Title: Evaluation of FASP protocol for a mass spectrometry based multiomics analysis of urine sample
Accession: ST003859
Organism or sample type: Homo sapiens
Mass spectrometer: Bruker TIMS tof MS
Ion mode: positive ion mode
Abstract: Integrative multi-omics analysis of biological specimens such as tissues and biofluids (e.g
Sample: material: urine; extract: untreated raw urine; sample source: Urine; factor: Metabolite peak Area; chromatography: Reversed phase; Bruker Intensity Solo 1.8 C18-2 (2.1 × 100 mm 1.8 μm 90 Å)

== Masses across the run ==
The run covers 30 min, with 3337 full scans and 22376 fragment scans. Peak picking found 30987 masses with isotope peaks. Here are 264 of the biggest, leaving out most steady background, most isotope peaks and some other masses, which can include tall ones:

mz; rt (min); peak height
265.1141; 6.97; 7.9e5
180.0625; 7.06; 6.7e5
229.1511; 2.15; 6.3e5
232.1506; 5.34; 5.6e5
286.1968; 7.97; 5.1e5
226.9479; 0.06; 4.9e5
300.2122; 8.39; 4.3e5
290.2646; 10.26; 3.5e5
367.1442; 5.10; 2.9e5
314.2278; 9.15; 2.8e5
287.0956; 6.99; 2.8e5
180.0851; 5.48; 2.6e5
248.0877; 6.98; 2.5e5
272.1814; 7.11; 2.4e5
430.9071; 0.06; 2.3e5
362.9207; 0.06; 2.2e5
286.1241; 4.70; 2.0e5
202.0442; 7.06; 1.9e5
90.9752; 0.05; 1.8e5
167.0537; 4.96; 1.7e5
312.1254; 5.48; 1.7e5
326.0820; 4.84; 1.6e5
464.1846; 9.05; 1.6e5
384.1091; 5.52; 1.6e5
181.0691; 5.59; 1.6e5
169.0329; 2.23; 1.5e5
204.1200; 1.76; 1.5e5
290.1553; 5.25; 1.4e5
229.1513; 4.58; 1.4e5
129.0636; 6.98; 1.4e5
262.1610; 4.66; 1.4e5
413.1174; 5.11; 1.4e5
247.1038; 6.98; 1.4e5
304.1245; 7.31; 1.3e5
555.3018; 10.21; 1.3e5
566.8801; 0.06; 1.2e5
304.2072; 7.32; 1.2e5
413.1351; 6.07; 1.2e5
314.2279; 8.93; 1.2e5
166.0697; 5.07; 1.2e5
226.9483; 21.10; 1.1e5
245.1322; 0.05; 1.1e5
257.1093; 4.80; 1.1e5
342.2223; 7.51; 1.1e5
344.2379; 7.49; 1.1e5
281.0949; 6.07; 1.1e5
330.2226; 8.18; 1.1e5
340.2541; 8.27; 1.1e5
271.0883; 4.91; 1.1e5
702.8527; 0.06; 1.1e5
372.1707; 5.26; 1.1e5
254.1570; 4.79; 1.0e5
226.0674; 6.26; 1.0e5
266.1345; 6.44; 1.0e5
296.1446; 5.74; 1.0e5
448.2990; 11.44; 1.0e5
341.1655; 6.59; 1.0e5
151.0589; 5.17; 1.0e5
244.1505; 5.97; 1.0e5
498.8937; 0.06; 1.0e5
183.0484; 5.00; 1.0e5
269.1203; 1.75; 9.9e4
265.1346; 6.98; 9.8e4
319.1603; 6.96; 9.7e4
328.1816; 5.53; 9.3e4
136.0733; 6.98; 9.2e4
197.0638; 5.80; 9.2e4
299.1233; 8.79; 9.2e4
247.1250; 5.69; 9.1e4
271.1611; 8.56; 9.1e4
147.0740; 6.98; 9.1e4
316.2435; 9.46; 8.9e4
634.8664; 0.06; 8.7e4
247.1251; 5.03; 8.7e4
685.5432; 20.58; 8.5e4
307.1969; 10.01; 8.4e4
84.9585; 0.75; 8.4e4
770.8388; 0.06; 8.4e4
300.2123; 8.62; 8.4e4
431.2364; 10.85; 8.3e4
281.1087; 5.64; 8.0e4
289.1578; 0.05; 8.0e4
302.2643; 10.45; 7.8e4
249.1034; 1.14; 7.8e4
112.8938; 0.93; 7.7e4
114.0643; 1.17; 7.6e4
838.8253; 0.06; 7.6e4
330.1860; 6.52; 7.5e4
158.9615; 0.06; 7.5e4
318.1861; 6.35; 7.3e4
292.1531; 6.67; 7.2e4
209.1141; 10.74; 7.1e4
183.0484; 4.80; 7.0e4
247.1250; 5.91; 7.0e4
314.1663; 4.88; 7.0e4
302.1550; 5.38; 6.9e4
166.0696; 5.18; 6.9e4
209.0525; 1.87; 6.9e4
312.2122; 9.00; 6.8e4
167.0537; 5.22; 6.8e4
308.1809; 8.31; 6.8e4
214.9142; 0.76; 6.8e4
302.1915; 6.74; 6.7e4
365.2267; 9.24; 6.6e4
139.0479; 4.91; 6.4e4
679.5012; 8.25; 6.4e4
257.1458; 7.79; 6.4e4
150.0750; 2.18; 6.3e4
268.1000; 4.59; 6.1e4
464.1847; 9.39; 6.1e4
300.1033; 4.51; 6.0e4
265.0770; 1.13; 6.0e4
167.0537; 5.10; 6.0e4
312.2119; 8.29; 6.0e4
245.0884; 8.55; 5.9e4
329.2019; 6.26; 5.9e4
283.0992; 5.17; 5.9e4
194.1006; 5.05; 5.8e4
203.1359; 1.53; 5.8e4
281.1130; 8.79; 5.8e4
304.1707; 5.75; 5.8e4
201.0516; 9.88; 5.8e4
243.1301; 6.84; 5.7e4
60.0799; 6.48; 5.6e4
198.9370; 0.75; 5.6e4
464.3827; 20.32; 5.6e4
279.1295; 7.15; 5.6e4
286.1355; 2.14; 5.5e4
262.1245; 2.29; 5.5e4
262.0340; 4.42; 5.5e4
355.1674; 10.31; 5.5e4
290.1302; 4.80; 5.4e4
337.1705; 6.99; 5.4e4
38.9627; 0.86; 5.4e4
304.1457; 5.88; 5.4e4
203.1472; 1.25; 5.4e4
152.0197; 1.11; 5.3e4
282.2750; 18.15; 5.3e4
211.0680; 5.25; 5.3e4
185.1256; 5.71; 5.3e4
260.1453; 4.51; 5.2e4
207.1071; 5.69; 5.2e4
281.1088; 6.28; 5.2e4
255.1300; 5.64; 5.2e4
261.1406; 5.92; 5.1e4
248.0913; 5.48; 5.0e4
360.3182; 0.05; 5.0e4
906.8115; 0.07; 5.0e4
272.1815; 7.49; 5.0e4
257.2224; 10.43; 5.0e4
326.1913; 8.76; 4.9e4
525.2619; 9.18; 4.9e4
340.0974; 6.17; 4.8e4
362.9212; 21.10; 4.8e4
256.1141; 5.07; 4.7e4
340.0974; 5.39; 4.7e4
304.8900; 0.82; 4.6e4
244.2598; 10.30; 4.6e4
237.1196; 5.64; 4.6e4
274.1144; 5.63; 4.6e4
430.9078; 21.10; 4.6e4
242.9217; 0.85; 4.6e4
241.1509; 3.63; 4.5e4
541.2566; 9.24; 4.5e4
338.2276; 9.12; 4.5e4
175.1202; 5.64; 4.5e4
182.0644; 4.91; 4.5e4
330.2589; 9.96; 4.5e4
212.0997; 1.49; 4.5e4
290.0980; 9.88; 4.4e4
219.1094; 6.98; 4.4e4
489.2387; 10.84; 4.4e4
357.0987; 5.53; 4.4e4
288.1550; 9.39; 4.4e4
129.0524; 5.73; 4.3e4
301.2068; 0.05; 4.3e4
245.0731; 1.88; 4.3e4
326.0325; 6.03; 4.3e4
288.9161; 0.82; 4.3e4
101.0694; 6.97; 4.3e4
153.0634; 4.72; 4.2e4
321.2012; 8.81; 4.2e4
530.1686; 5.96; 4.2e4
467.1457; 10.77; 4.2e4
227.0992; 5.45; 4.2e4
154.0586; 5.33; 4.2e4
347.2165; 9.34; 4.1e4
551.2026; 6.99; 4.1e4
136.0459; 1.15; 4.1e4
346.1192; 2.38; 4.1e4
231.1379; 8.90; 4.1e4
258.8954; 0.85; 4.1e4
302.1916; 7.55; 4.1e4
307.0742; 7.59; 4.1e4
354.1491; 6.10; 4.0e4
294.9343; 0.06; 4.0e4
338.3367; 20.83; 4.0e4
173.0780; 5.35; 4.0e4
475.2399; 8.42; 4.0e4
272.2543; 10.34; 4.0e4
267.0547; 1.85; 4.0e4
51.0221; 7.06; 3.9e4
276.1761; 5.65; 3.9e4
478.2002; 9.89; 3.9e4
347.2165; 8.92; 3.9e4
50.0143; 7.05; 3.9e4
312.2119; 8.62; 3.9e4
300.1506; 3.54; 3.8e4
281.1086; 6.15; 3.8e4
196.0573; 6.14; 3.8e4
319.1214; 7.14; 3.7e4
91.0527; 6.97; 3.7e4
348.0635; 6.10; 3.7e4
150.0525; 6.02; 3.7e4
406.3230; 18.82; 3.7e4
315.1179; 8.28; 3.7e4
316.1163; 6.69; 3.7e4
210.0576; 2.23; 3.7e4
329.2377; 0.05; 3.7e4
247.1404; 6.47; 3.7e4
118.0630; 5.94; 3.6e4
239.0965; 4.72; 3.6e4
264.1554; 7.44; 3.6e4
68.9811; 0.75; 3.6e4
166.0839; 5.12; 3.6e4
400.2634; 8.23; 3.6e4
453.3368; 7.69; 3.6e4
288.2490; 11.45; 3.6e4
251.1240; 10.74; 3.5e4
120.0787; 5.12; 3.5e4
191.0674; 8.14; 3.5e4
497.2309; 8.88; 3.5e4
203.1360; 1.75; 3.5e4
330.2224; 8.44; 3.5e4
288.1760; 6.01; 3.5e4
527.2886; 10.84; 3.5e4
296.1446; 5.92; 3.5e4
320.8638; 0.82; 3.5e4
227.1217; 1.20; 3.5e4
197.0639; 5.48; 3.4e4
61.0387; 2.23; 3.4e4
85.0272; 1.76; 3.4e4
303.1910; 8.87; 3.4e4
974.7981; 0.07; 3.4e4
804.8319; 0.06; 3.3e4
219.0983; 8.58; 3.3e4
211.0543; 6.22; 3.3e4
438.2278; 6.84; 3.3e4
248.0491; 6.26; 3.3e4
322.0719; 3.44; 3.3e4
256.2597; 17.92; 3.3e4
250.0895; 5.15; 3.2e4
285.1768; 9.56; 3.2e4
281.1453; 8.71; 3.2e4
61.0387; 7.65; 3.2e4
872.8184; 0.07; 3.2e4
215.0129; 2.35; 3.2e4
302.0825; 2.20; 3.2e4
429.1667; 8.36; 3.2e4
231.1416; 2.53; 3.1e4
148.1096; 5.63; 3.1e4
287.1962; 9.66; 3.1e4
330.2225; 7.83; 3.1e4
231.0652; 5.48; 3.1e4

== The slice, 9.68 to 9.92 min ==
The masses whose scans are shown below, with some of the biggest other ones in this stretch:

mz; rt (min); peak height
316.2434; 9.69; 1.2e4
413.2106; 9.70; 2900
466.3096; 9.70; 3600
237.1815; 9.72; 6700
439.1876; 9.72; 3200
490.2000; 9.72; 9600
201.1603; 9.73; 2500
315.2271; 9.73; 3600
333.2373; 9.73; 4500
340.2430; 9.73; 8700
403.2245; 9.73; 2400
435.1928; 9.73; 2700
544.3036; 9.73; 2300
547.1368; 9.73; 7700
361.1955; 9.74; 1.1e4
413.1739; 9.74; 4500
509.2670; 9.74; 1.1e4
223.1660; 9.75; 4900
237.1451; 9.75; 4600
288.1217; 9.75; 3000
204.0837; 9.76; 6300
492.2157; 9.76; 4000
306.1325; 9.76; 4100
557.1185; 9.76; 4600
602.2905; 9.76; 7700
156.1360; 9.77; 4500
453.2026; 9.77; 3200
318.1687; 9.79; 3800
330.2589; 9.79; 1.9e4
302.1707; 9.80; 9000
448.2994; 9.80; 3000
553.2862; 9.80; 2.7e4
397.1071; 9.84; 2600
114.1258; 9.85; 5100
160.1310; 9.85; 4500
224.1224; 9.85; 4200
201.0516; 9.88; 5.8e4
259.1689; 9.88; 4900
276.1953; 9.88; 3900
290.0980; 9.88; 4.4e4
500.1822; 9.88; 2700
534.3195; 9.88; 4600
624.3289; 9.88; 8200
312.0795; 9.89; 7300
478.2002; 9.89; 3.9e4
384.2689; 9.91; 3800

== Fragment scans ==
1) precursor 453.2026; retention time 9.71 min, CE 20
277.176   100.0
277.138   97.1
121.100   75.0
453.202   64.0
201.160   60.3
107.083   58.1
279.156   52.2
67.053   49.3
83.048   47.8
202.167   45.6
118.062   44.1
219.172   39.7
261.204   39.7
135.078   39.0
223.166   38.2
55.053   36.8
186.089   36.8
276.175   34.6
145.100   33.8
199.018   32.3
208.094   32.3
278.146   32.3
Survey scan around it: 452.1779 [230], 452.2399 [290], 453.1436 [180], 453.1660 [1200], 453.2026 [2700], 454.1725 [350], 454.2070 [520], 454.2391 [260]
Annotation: Low-mass fragments fit 55.053 C4H7+.

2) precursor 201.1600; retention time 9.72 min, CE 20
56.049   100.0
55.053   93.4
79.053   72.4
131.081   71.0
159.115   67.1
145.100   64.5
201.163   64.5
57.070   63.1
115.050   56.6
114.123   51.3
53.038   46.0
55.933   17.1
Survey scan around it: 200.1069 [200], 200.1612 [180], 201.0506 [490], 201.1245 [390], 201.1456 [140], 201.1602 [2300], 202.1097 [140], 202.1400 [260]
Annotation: Losses from the precursor: C3H6 to 159.115. Low-mass fragments fit 57.070 C4H9+, 56.049 C3H6N+, 55.053 C4H7+. Formula candidates: C10H21N2O2+ 0.13.

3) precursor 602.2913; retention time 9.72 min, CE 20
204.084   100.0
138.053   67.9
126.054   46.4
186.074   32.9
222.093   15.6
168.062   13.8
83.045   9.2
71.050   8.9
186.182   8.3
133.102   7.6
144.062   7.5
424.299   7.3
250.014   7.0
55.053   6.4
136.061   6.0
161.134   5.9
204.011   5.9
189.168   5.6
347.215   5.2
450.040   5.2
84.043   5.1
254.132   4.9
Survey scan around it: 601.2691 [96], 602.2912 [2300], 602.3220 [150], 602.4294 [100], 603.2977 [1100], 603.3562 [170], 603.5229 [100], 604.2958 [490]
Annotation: Tentative composition C29H48NO10S+. Estimated probability 0.61.
Assigned peaks:
- 55.053 = C4H7+
- 71.050 = C4H7O+
- 84.043 = C4H6NO+
- 126.054 = C6H8NO2+
- 133.102 = C10H13+
- 136.061 = C4H10NO4+
- 138.053 = C7H8NO2+
- 161.134 = C9H21S+
- 186.074 = C8H12NO4+
- 189.168 = C11H25S+
- 222.093 = C12H16NOS+

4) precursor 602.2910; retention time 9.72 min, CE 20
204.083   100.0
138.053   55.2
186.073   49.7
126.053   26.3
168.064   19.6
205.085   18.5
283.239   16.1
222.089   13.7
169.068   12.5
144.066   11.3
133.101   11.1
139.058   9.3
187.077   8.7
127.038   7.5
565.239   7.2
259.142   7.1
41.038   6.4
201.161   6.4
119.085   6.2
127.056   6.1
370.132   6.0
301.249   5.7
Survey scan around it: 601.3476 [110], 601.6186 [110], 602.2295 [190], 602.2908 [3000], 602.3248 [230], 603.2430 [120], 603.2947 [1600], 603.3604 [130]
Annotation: Tentative composition C29H48NO10S+. Estimated probability 0.61.
Assigned peaks:
- 41.038 = C3H5+
- 119.085 = C9H11+
- 126.053 = C6H8NO2+
- 127.038 = C6H7O3+
- 133.101 = C10H13+
- 138.053 = C7H8NO2+
- 144.066 = C6H10NO3+
- 168.064 = C8H10NO3+
- 169.068 = C9H13OS+
- 186.073 = C8H12NO4+
- 201.161 = C15H21+
- 222.089 = C15H12NO+
- 283.239 = C21H31+
- 301.249 = C21H33O+
- 370.132 = C17H24NO6S+

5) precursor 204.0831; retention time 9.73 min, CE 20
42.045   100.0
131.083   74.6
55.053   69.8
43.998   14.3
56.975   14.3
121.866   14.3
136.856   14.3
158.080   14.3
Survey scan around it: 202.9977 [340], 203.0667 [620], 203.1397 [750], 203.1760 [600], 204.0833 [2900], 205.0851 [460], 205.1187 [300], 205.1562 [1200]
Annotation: Losses from the precursor: CH2O2 to 158.080. Low-mass fragments fit 55.053 C4H7+.

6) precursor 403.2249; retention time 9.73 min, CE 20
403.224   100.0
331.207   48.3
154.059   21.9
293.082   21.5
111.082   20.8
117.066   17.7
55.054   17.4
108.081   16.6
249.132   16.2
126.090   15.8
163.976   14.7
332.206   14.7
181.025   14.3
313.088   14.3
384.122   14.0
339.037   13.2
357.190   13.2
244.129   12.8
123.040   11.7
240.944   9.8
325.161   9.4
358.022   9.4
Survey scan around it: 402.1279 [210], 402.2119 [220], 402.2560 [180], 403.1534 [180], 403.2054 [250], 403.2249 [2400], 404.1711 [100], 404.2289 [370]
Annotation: Low-mass fragments fit 108.081 C7H10N+, 55.054 C4H7+.

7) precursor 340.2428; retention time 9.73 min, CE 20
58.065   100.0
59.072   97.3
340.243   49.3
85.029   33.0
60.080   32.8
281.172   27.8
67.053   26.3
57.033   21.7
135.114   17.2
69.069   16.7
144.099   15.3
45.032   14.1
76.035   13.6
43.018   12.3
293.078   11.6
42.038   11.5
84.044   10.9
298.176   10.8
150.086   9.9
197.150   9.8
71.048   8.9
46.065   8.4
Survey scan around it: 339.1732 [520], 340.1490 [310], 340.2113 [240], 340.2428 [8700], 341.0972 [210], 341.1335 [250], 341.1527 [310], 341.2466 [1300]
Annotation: Tentative composition C19H34NO4+. A better scan would help confirm this. Estimated probability 0.82.
Assigned peaks:
- 43.018 = C2H3O+
- 45.032 = C2H5O+
- 46.065 = C2H8N+
- 57.033 = C3H5O+
- 58.065 = C3H8N+
- 60.080 = C3H10N+
- 67.053 = C5H7+
- 69.069 = C5H9+
- 71.048 = C4H7O+
- 84.044 = C4H6NO+
- 85.029 = C4H5O2+
- 281.172 = C16H25O4+ loss of C3H9N
- 340.243 = precursor

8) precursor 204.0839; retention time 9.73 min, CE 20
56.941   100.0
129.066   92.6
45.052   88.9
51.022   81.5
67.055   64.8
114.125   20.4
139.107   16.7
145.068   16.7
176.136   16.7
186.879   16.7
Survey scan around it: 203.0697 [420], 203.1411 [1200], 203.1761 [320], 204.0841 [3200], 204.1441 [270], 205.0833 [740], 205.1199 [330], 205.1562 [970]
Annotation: Low-mass fragments fit 67.055 C5H7+.

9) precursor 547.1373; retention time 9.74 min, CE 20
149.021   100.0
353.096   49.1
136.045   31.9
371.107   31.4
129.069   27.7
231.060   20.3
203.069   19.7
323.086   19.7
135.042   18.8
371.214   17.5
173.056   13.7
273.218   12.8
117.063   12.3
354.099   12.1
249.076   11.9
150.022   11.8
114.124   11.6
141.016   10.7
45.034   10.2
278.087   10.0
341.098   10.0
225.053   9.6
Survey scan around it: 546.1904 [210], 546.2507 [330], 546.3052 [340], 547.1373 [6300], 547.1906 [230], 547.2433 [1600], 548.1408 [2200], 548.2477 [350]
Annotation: Tentative composition C26H27O13+. A better scan would help confirm this. Much of the strong signal is not assigned to this ion.

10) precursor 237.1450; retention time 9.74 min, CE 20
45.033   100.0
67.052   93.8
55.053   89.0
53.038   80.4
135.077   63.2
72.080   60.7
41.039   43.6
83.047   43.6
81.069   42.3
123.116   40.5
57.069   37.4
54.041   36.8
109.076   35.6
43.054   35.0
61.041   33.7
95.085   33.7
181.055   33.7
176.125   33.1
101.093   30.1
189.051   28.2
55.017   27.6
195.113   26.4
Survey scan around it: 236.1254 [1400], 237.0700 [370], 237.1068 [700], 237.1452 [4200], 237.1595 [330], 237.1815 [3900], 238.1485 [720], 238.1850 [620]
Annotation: Tentative composition C12H22NaO3+. This spectrum alone may not be enough to confirm it. Estimated probability 0.64. The spectrum may be mixed.
Assigned peaks:
- 41.039 = C3H5+ loss of C9H17NaO3
- 43.054 = C3H7+ loss of C9H15NaO3
- 45.033 = C2H5O+ loss of C10H17NaO2
- 55.053 = C4H7+ loss of C8H15NaO3
- 57.069 = C4H9+ loss of C8H13NaO3
- 83.047 = C3H8NaO+ loss of C9H14O2
- 95.085 = C7H11+ loss of C5H11NaO3
- 123.116 = C9H15+ loss of C3H7NaO3
- 135.077 = C7H12NaO+ loss of C5H10O2

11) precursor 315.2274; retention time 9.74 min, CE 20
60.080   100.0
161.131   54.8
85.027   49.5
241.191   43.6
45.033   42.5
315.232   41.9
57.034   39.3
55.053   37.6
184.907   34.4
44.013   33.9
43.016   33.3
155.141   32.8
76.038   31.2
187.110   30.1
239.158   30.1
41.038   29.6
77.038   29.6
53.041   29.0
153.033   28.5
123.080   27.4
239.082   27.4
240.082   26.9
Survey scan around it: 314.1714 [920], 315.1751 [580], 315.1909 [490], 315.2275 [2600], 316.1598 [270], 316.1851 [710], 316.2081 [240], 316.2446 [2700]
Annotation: Tentative composition C21H31O2+. A better scan would help confirm this. Estimated probability 0.79.
Ranked candidates:
- 17alpha-hydroxypregnenolone, CC(=O)C1(O)CCC2C3CC=C4CC(O)CCC4(C)C3CCC21C as [M+H-H2O]+ 17%
- Alfaxalone, CC(=O)C1CCC2C3CCC4CC(O)CCC4(C)C3C(=O)CC12C as [M+H-H2O]+ 9%
- 16-Dehydropregnenolone, CC(=O)C1=CCC2C3CC=C4CC(O)CCC4(C)C3CCC12C as [M+H]+ 7%
- not listed 67%
Assigned peaks:
- 41.038 = C3H5+
- 43.016 = C2H3O+
- 45.033 = C2H5O+
- 55.053 = C4H7+
- 57.034 = C3H5O+
- 77.038 = C6H5+
- 85.027 = C4H5O2+
- 123.080 = C8H11O+ loss of C13H20O
- 155.141 = C10H19O+ loss of C11H12O
- 161.131 = C12H17+ loss of C9H14O2
- 187.110 = C13H15O+ loss of C8H16O
- 241.191 = C18H25+ loss of C3H6O2
- 315.232 = precursor

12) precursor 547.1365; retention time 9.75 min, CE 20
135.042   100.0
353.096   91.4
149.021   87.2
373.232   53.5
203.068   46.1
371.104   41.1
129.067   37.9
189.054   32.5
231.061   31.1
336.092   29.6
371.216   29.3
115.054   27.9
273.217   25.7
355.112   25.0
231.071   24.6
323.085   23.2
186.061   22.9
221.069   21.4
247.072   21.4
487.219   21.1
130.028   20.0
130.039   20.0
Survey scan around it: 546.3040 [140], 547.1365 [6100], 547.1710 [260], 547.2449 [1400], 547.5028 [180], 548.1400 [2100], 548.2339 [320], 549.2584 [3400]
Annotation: Tentative composition C26H27O13+. A better scan would help confirm this. Estimated probability 0.80.
Assigned peaks:
- 115.054 = C9H7+
- 135.042 = C8H7O2+
- 149.021 = C8H5O3+
- 189.054 = C11H9O3+
- 203.068 = C12H11O3+
- 231.061 = C13H11O4+
- 231.071 = C6H15O9+
- 247.072 = C17H11O2+
- 355.112 = C20H19O6+ loss of C6H8O7

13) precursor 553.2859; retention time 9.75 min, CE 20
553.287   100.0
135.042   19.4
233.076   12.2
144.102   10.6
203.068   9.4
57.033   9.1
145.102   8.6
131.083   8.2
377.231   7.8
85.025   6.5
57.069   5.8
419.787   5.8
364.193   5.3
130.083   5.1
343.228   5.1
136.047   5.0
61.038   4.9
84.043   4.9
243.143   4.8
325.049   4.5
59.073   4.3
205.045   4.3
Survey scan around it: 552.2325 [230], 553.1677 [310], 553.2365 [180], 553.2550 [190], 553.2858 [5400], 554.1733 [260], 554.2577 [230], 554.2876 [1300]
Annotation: Low-mass fragments fit 57.069 C4H9+, 57.033 C3H5O+.

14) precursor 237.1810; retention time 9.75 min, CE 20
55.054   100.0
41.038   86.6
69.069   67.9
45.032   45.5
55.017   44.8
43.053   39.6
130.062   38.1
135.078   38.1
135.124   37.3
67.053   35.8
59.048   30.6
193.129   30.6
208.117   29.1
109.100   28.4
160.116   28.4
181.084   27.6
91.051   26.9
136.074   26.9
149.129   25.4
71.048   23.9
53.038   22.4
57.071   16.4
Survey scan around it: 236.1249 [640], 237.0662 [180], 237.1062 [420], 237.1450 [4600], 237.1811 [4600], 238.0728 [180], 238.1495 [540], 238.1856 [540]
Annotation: Ion formula C15H25O2+; adduct and structure open. A better scan would help confirm this. Estimated probability 0.96. The spectrum may be mixed.
Assigned peaks:
- 41.038 = C3H5+ loss of C12H20O2
- 43.053 = C3H7+ loss of C12H18O2
- 45.032 = C2H5O+ loss of C13H20O
- 53.038 = C4H5+ loss of C11H20O2
- 55.017 = C3H3O+ loss of C12H22O
- 55.054 = C4H7+ loss of C11H18O2
- 57.071 = C4H9+ loss of C11H16O2
- 59.048 = C3H7O+ loss of C12H18O
- 67.053 = C5H7+ loss of C10H18O2
- 69.069 = C5H9+ loss of C10H16O2
- 71.048 = C4H7O+ loss of C11H18O
- 109.100 = C8H13+ loss of C7H12O2
- 135.078 = C9H11O+ loss of C6H14O

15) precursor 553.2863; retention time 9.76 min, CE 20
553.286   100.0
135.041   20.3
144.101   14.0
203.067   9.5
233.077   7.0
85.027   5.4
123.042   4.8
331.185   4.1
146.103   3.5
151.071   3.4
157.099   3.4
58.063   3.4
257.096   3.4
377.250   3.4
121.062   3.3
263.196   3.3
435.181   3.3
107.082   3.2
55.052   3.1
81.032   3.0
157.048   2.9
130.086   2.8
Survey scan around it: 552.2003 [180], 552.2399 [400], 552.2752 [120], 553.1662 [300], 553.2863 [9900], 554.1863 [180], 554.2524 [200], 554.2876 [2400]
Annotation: Low-mass fragments fit 58.063 C3H8N+, 55.052 C4H7+.

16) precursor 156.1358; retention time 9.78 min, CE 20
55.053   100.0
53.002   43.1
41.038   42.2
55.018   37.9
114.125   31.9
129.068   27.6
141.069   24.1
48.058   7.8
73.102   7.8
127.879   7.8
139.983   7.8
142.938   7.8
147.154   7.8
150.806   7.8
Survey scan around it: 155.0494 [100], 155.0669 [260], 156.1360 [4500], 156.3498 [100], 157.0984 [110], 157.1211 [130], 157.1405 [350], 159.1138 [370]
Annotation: Ion formula C9H18NO+; adduct and structure open. A better scan would help confirm this. Estimated probability 0.91.
Assigned peaks:
- 41.038 = C3H5+ loss of C6H13NO
- 53.002 = C3HO+
- 55.018 = C3H3O+ loss of C6H15N
- 55.053 = C4H7+ loss of C5H11NO
- 73.102 = C5H13+ loss of C4H5NO

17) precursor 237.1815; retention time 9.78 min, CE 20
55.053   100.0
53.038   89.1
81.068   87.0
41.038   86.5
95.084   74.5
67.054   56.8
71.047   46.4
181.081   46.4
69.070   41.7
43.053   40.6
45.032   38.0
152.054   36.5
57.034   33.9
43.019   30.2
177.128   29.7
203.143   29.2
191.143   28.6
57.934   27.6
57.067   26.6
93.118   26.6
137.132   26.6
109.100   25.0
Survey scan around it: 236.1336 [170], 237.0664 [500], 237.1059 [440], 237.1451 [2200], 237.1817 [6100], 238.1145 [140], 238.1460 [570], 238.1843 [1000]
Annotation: Tentative composition C15H25O2+. Estimated probability 0.69.
Assigned peaks:
- 41.038 = C3H5+ loss of C12H20O2
- 43.019 = C2H3O+ loss of C13H22O
- 43.053 = C3H7+ loss of C12H18O2
- 45.032 = C2H5O+ loss of C13H20O
- 53.038 = C4H5+ loss of C11H20O2
- 55.053 = C4H7+ loss of C11H18O2
- 57.034 = C3H5O+ loss of C12H20O
- 67.054 = C5H7+ loss of C10H18O2
- 69.070 = C5H9+ loss of C10H16O2
- 81.068 = C6H9+ loss of C9H16O2
- 95.084 = C7H11+ loss of C8H14O2
- 109.100 = C8H13+ loss of C7H12O2
- 137.132 = C10H17+ loss of C5H8O2
- 177.128 = C12H17O+ loss of C3H8O
- 191.143 = C13H19O+ loss of C2H6O
- 203.143 = C14H19O+

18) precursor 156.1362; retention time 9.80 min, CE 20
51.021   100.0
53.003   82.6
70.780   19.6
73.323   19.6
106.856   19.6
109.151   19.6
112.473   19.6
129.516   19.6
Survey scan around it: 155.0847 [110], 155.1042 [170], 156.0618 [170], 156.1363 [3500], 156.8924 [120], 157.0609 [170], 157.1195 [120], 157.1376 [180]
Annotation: Ion formula C9H18NO+; adduct and structure open. A better scan would help confirm this. Estimated probability 0.97.
Assigned peaks:
- 51.021 = C4H3+
- 53.003 = C3HO+

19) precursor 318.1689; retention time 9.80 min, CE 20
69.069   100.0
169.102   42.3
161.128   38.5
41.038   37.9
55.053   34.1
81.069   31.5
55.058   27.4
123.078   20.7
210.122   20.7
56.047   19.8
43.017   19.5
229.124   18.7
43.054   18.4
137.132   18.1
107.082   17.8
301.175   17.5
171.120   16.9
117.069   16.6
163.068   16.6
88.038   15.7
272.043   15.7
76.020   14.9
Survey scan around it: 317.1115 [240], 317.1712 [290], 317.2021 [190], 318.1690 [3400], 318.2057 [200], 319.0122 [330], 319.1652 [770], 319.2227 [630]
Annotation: Tentative composition C18H24NO4+. A better scan would help confirm this. Estimated probability 0.73.
Assigned peaks:
- 41.038 = C3H5+
- 43.017 = C2H3O+
- 43.054 = C3H7+
- 55.053 = C4H7+
- 56.047 = C3H6N+
- 69.069 = C5H9+
- 81.069 = C6H9+
- 88.038 = C3H6NO2+
- 117.069 = C9H9+
- 123.078 = C8H11O+ loss of C10H13NO3
- 137.132 = C10H17+ loss of C8H7NO4

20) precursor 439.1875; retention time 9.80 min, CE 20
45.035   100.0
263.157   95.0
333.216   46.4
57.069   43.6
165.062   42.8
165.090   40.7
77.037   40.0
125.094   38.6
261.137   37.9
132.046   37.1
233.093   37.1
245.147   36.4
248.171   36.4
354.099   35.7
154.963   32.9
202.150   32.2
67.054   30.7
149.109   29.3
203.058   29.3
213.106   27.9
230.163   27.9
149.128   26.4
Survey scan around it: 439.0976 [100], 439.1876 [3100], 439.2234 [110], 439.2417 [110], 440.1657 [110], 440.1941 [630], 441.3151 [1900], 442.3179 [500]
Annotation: Losses from the precursor: C6H8O6 to 263.157. Low-mass fragments fit 57.069 C4H9+, 45.035 C2H5O+. Formula candidates: C21H31N2O6S+ 0.11.

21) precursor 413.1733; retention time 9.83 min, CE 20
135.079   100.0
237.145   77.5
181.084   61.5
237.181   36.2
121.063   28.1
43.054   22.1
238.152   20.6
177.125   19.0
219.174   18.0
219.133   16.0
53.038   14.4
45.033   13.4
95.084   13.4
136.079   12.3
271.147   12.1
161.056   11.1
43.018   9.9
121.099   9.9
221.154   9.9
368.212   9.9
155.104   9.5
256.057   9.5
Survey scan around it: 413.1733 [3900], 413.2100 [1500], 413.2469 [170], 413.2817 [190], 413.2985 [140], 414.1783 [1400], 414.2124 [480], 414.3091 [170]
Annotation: Losses from the precursor: C6H8O6 to 237.145. Low-mass fragments fit 45.033 C2H5O+, 43.054 C3H7+, 43.018 C2H3O+. Formula candidates: C15H29N2O11+ 0.28.

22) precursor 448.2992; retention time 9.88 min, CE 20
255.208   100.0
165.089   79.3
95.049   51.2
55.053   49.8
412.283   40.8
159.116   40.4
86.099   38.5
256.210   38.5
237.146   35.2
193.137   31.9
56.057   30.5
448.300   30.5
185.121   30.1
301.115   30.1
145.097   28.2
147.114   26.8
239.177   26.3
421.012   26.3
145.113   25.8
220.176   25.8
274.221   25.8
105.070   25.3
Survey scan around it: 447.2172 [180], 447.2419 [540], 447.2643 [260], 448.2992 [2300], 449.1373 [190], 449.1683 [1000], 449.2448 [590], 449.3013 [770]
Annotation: Tentative composition C26H42NO5+. A better scan would help confirm this. Estimated probability 0.87.
Assigned peaks:
- 55.053 = C4H7+
- 95.049 = C6H7O+
- 105.070 = C8H9+
- 159.116 = C12H15+
- 165.089 = C10H13O2+
- 237.146 = C14H21O3+
- 239.177 = C18H23+
- 255.208 = C19H27+ loss of C7H15NO5
- 412.283 = C26H38NO3+ loss of 2 H2O
- 448.300 = precursor

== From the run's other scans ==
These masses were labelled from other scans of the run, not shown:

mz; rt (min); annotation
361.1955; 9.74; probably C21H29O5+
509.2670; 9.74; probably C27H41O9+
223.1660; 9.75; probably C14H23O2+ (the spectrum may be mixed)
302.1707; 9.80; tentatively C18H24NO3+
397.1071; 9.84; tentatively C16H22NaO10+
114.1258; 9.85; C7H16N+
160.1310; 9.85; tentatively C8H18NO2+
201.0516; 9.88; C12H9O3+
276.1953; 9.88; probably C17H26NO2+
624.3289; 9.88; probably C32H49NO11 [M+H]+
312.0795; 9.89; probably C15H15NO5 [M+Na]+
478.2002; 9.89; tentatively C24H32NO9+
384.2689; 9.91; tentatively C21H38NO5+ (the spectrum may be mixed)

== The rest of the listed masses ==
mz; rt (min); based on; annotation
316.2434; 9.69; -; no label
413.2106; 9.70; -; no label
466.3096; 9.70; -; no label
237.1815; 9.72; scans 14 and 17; probably C15H25O2+ (the spectrum may be mixed)
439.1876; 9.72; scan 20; no label
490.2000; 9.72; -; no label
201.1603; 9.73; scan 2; no label
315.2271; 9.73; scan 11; tentatively C21H31O2+
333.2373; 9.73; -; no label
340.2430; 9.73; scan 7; tentatively C19H34NO4+
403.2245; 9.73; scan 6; no label
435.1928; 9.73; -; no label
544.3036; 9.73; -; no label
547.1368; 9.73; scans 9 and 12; tentatively C26H27O13+ (the spectrum may be mixed)
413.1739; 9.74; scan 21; no label
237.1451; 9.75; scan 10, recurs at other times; tentatively C12H22NaO3+ (the spectrum may be mixed) (perhaps background, or a peak's tail)
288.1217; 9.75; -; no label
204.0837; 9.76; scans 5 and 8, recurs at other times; no label (perhaps background, or a peak's tail)
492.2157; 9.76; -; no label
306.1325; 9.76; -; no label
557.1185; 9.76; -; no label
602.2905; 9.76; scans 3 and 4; tentatively C29H48NO10S+
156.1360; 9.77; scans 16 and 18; probably C9H18NO+
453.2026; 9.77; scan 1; no label
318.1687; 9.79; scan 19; tentatively C18H24NO4+
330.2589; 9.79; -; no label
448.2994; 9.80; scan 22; tentatively C26H42NO5+
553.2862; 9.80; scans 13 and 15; no label
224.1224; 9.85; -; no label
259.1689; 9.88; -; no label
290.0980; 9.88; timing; probably [M+H]+ of the molecule that gives 312.0795 (C15H15NO5)
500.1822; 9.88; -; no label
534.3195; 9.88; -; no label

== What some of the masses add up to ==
- At 9.89 min, 2 masses probably come from one molecule, C15H15NO5: 312.0795 [M+Na]+ and 290.0980 [M+H]+.